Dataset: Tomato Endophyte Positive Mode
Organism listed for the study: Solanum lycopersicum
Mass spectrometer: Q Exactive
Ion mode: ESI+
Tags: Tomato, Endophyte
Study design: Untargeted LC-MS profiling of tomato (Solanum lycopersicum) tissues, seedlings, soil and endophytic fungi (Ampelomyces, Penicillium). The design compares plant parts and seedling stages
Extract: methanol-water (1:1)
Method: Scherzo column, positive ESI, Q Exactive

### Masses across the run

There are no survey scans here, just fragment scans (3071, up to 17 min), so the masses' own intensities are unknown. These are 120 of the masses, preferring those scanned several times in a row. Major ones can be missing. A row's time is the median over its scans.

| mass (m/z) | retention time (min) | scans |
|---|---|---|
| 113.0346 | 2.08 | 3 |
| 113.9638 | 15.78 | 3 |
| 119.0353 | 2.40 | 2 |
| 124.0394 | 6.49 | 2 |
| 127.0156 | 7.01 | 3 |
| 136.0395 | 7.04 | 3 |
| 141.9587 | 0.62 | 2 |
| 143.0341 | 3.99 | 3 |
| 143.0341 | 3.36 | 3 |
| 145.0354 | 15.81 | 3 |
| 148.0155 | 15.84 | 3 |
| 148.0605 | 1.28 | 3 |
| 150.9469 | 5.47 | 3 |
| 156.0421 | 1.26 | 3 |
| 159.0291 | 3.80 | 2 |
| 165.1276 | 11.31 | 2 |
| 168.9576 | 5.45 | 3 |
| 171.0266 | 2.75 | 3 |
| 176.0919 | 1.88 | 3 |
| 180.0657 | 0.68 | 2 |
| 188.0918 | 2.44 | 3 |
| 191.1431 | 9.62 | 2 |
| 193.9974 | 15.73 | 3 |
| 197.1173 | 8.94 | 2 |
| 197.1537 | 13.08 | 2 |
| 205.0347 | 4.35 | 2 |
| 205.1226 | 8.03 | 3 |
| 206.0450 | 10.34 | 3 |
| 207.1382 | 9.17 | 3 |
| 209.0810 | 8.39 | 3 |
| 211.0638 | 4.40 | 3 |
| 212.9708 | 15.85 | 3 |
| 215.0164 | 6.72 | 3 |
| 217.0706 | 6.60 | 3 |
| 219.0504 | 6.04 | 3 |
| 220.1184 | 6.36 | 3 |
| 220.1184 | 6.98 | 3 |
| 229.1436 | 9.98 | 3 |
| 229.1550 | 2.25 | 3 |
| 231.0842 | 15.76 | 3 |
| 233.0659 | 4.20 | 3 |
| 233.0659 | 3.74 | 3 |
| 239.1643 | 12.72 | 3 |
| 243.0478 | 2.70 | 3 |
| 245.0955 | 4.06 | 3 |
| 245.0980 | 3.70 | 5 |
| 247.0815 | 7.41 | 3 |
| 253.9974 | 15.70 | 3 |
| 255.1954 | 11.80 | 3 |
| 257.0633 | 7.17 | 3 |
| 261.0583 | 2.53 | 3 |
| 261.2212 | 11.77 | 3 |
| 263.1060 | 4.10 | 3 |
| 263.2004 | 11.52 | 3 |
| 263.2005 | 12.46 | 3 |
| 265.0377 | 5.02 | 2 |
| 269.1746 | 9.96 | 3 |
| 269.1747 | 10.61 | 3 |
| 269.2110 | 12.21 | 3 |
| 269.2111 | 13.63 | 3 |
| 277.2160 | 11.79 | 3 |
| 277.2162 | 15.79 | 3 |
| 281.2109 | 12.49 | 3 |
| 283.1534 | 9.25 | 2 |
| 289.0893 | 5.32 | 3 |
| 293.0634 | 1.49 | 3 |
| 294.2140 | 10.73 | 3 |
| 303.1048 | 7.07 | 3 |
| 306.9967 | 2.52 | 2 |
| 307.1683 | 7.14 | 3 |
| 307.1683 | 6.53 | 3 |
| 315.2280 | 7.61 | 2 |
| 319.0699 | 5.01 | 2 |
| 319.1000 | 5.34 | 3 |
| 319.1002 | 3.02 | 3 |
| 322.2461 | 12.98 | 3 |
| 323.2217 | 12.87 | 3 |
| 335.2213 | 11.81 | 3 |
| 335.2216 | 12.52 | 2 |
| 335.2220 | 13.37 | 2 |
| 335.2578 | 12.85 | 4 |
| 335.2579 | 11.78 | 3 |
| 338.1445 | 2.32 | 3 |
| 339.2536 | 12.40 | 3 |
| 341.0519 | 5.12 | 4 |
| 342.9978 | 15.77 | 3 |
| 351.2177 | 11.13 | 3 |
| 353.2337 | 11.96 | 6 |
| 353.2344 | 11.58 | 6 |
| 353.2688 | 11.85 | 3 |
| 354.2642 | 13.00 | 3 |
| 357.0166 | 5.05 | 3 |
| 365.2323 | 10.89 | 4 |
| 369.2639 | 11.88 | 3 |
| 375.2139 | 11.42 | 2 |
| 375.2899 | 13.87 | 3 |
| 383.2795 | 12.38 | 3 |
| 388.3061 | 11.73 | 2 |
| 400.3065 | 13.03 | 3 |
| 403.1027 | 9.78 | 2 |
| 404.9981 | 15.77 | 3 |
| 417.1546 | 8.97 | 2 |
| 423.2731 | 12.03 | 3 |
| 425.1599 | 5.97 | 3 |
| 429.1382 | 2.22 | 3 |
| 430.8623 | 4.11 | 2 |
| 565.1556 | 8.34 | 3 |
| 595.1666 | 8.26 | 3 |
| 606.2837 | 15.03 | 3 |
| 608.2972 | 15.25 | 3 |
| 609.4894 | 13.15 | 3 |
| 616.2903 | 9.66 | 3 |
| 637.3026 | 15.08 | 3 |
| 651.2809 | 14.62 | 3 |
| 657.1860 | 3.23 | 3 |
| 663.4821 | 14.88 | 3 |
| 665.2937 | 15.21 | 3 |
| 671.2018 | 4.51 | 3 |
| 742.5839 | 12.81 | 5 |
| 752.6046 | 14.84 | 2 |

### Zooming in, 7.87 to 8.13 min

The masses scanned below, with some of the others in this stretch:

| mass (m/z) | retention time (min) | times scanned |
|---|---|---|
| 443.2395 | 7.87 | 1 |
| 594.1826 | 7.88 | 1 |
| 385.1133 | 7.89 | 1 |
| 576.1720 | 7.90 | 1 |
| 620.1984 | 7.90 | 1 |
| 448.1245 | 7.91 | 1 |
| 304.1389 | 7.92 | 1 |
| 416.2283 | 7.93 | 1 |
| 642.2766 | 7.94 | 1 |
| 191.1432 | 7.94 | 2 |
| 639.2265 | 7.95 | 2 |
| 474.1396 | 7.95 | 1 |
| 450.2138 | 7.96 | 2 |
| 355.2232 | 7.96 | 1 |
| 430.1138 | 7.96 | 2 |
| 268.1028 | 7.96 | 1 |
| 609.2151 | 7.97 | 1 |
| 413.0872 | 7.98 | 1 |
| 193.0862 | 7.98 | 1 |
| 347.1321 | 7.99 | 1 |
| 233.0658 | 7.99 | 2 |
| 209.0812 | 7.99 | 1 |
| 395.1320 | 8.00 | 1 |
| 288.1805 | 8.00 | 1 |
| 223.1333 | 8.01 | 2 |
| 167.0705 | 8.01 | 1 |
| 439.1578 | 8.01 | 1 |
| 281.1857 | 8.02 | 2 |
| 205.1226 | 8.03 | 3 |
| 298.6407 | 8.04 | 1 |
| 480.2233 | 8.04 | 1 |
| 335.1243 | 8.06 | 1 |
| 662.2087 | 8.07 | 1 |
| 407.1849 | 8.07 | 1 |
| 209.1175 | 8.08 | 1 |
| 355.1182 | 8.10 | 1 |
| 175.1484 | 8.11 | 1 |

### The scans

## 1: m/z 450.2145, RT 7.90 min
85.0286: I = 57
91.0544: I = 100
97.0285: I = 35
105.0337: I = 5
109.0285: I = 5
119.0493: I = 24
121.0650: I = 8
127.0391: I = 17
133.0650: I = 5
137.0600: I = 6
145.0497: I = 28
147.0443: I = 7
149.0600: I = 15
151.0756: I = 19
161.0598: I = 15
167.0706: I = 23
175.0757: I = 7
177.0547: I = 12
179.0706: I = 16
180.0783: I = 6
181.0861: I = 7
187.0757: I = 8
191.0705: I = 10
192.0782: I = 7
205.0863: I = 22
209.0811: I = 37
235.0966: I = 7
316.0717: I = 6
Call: Best ion formula, uncertain: C23H32NO8+. Estimated probability 0.63.

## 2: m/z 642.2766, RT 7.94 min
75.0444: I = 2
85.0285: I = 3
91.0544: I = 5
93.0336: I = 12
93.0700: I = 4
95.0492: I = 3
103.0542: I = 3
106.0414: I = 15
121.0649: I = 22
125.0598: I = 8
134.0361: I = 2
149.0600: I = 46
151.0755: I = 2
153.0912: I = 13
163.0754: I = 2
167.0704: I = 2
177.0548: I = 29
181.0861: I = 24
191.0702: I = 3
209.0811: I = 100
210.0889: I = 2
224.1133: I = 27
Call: Composition C30H44NO14+; not identified further. Estimated probability 0.95.

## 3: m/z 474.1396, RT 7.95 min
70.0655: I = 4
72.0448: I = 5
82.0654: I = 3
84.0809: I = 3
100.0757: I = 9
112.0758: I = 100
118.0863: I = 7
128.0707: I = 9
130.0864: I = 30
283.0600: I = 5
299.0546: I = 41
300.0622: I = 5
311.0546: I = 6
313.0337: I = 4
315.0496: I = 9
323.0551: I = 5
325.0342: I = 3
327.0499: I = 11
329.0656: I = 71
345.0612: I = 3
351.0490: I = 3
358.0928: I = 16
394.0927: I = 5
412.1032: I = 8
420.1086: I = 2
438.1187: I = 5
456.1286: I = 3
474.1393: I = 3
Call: Composition C23H24NO10+; not identified further. Estimated probability 0.96.

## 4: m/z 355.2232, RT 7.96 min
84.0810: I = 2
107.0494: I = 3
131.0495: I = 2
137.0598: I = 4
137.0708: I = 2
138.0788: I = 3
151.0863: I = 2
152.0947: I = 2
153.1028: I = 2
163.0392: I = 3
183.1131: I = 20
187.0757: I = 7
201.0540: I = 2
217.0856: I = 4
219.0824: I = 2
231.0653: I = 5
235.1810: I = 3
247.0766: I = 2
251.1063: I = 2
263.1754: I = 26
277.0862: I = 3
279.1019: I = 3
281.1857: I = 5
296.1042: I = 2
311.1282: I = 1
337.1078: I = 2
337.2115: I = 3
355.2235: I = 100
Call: Best ion formula, uncertain: C18H31N2O5+. Estimated probability 0.57.
Chance of each structure: Bengamide E', CCC(C)C=CC(O)C(O)C(O)C(OC)C(=O)NC1CCCCNC1=O as [M+H-H2O]+ (14%); CCCCCCCCC1=CC2=CN(COC(CO)CO)C(=O)NC2O1 as [M+H]+ (4%); none of these (82%)

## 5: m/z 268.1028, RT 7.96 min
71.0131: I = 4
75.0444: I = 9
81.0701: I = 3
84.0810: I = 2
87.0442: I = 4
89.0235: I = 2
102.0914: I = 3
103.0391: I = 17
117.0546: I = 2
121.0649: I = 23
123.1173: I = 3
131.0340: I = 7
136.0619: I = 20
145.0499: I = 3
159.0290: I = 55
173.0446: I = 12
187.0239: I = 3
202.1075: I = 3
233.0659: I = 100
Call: Ion C9H18NO8+, likely [M+NH4]+ of C9H14O8; structure open. Estimated probability 0.99.

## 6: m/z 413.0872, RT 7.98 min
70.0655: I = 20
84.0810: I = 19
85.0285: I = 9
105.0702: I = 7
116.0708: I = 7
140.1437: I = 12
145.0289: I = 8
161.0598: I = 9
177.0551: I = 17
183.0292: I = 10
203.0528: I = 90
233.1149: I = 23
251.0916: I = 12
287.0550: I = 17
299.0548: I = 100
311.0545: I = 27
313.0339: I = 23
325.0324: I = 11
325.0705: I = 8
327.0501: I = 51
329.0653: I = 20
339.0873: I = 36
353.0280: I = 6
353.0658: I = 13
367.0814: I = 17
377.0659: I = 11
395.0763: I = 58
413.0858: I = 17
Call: Losses from the precursor: H2O to 395.0763, CH2O2 to 367.0814, C2H4O2 to 353.0658, C2H2O3 to 339.0873. Low-mass fragments fit 116.0708 C5H10NO2+, 85.0285 C4H5O2+, 84.0810 C5H10N+, 70.0655 C4H8N+. Candidate ion formulas, none certain: C19H17ClF3N2O3+, score 0.51; C18H17F3N2O4P+, score 0.48. Top candidate: [M+H]+ of C19H16ClF3N2O3.

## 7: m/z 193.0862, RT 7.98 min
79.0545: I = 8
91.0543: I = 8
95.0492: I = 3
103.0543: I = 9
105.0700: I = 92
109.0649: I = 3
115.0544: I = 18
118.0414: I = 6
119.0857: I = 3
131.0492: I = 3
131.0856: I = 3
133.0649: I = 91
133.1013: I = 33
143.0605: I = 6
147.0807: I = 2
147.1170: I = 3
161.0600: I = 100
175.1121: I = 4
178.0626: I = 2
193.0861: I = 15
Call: Composition C11H13O3+; not identified further. Estimated probability 1.00.

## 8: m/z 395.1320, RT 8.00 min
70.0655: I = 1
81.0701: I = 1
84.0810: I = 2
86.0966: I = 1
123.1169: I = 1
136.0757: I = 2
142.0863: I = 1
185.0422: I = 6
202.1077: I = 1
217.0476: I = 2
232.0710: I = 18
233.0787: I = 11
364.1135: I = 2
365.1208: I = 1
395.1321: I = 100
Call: Neutral formula C17H24O9 ([M+Na]+); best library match Syringin, SMILES COc1cc(C=CCO)cc(OC)c1OC1OC(CO)C(O)C(O)C1O. No standard was run, so an isomer is possible.

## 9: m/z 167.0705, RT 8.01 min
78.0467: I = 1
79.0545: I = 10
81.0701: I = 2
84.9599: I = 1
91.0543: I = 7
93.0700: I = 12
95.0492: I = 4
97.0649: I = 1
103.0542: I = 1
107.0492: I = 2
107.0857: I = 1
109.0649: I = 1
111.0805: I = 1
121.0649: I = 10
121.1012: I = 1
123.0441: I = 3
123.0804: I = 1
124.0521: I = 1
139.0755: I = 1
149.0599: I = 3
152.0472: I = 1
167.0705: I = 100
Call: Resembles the [M+H-H2O]+ spectrum of 3-hydroxy-4,6-nonadienoic acid (CCC=CC=CC(O)CC(=O)O, m/z 153.0910); the precursor differs by +O -H2. (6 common, 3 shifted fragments) That gives C9H11O3+. The link is tentative.

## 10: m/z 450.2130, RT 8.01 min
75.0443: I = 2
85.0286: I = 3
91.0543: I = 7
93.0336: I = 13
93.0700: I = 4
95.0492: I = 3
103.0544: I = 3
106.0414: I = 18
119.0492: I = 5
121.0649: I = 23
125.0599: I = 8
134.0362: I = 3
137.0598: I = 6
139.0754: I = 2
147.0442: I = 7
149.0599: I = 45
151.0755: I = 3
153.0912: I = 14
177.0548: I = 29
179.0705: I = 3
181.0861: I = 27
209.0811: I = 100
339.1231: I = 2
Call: Ion C23H32NO8+, likely [M+NH4]+ of C23H28O8; structure open. Estimated probability 0.95.

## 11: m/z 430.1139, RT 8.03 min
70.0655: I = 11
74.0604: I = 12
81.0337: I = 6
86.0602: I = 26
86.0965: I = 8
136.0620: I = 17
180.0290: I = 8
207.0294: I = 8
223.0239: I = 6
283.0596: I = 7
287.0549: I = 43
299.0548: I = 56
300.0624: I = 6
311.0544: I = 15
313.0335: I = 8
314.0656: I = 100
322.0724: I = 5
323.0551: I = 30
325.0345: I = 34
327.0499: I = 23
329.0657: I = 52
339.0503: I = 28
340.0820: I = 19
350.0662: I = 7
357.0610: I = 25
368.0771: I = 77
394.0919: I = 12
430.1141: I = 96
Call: Best ion formula, uncertain: C21H20NO9+. Estimated probability 0.79.

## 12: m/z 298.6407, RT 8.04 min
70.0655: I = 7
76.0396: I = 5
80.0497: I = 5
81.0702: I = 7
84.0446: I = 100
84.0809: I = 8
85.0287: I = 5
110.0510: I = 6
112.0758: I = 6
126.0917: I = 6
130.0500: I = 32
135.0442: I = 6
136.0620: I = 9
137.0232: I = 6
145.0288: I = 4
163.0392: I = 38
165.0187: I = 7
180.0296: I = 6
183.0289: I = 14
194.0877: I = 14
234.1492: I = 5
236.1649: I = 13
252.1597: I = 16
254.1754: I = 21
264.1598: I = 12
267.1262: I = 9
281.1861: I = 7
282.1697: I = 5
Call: Low-mass fragments fit 84.0809 C5H10N+, 84.0446 C4H6NO+, 81.0702 C6H9+, 76.0396 C2H6NO2+, 70.0655 C4H8N+.

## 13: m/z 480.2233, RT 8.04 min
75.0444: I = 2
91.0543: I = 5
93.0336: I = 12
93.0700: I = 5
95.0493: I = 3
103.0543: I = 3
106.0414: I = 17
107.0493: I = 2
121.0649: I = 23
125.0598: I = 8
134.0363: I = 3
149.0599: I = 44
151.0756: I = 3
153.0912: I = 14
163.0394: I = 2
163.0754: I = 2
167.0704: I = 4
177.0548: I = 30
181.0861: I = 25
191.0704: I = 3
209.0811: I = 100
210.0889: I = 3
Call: Ion C24H34NO9+, likely [M+NH4]+ of C24H30O9; structure open. Estimated probability 0.96.

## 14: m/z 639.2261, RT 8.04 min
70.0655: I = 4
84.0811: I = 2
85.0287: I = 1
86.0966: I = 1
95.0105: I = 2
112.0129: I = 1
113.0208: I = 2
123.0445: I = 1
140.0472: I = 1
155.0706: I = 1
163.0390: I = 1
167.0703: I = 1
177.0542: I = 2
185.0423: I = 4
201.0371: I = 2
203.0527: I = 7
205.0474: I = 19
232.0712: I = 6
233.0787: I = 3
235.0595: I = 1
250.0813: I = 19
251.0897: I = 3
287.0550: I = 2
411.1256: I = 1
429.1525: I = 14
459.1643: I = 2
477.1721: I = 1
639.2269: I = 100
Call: Losses from the precursor: C6H12O6 to 459.1643. Low-mass fragments fit 155.0706 C8H11O3+, 86.0966 C5H12N+, 84.0811 C5H10N+, 70.0655 C4H8N+.

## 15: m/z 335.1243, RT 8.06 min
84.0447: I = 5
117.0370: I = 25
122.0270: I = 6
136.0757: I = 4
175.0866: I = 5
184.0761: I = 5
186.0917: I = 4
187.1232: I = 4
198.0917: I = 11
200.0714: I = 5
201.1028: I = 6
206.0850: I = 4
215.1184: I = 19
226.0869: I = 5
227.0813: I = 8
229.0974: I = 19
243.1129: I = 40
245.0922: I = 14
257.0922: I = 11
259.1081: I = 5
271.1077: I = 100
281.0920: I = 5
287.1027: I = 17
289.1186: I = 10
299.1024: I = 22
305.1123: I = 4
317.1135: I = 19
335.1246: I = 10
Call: Ion C16H19N2O6+, likely [M+H]+ of C16H18N2O6; structure open. Estimated probability 0.83.

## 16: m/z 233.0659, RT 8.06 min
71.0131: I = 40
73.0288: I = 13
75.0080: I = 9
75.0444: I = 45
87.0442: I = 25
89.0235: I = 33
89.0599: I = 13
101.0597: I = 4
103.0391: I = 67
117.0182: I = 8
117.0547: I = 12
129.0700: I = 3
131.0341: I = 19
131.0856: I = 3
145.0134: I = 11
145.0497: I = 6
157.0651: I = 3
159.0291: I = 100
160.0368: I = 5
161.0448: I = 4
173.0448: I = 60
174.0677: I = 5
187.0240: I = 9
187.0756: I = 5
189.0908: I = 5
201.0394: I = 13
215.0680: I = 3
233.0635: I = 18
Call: Comes out with scan 5, and the two masses fit one molecule, C9H14O8, as [M+NH4]+ there and [M+H-H2O]+ here. So this ion is probably C9H13O7+.

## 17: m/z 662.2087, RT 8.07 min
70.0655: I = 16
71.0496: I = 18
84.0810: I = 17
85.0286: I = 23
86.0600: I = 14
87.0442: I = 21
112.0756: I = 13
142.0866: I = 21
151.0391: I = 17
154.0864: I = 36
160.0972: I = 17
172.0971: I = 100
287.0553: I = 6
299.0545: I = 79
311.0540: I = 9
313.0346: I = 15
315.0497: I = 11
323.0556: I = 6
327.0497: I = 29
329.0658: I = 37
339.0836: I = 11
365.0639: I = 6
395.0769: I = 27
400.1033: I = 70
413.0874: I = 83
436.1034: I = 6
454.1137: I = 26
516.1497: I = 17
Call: Losses from the precursor: C6H10O4 to 516.1497. Low-mass fragments fit 172.0971 C8H14NO3+, 154.0864 C8H12NO2+, 142.0866 C7H12NO2+, 87.0442 C4H7O2+, 85.0286 C4H5O2+. Candidate ion formulas, none certain: C31H36NO15+, score 0.79.

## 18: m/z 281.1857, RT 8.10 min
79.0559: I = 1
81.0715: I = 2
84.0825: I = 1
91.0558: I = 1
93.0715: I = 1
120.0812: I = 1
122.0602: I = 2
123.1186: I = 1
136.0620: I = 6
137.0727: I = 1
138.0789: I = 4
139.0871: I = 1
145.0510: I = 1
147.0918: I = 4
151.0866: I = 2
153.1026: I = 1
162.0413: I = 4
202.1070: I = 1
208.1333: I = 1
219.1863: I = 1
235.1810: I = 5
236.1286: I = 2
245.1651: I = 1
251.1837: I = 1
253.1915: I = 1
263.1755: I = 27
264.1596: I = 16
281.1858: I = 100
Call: Best ion formula, uncertain: C15H25N2O3+. Estimated probability 0.65.

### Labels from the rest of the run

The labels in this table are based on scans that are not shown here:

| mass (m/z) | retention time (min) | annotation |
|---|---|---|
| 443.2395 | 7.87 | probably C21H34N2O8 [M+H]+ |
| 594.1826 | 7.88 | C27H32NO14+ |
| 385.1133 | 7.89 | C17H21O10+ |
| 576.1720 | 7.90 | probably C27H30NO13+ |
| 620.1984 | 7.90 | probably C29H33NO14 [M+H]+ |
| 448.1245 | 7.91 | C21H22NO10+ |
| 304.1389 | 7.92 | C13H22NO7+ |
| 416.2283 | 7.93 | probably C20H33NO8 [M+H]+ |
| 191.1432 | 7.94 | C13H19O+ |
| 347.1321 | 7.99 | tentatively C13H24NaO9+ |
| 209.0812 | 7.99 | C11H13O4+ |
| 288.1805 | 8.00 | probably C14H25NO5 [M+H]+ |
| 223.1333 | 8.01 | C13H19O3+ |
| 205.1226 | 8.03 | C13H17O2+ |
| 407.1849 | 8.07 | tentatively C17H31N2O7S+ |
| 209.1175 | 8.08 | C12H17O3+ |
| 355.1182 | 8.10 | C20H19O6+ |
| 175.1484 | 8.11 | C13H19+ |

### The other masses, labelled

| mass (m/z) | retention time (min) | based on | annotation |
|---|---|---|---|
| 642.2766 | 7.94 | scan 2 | C30H44NO14+ |
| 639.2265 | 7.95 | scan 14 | unassigned |
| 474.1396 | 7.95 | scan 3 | C23H24NO10+ |
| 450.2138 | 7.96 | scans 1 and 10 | probably C23H28O8 [M+NH4]+ |
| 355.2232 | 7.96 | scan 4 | tentatively C18H31N2O5+ |
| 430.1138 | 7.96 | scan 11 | tentatively C21H20NO9+ |
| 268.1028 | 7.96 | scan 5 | probably C9H14O8 [M+NH4]+ |
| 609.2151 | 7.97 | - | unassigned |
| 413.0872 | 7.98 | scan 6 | unassigned |
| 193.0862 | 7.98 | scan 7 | C11H13O3+ |
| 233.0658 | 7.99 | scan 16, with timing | probably [M+H-H2O]+ of the molecule that gives 268.1028 (C9H14O8) |
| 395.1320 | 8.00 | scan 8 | putatively Syringin or an isomer, C17H24O9 [M+Na]+ |
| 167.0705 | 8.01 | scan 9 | C9H11O3+ |
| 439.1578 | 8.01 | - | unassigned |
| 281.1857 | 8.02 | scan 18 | tentatively C15H25N2O3+ |
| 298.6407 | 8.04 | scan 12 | unassigned |
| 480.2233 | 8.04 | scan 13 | probably C24H30O9 [M+NH4]+ |
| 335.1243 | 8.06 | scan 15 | probably C16H18N2O6 [M+H]+ |
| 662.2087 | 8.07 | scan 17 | unassigned |

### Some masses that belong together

- At 7.96 min, 2 masses probably come from one molecule, C9H14O8: 268.1028 [M+NH4]+ and 233.0658 [M+H-H2O]+.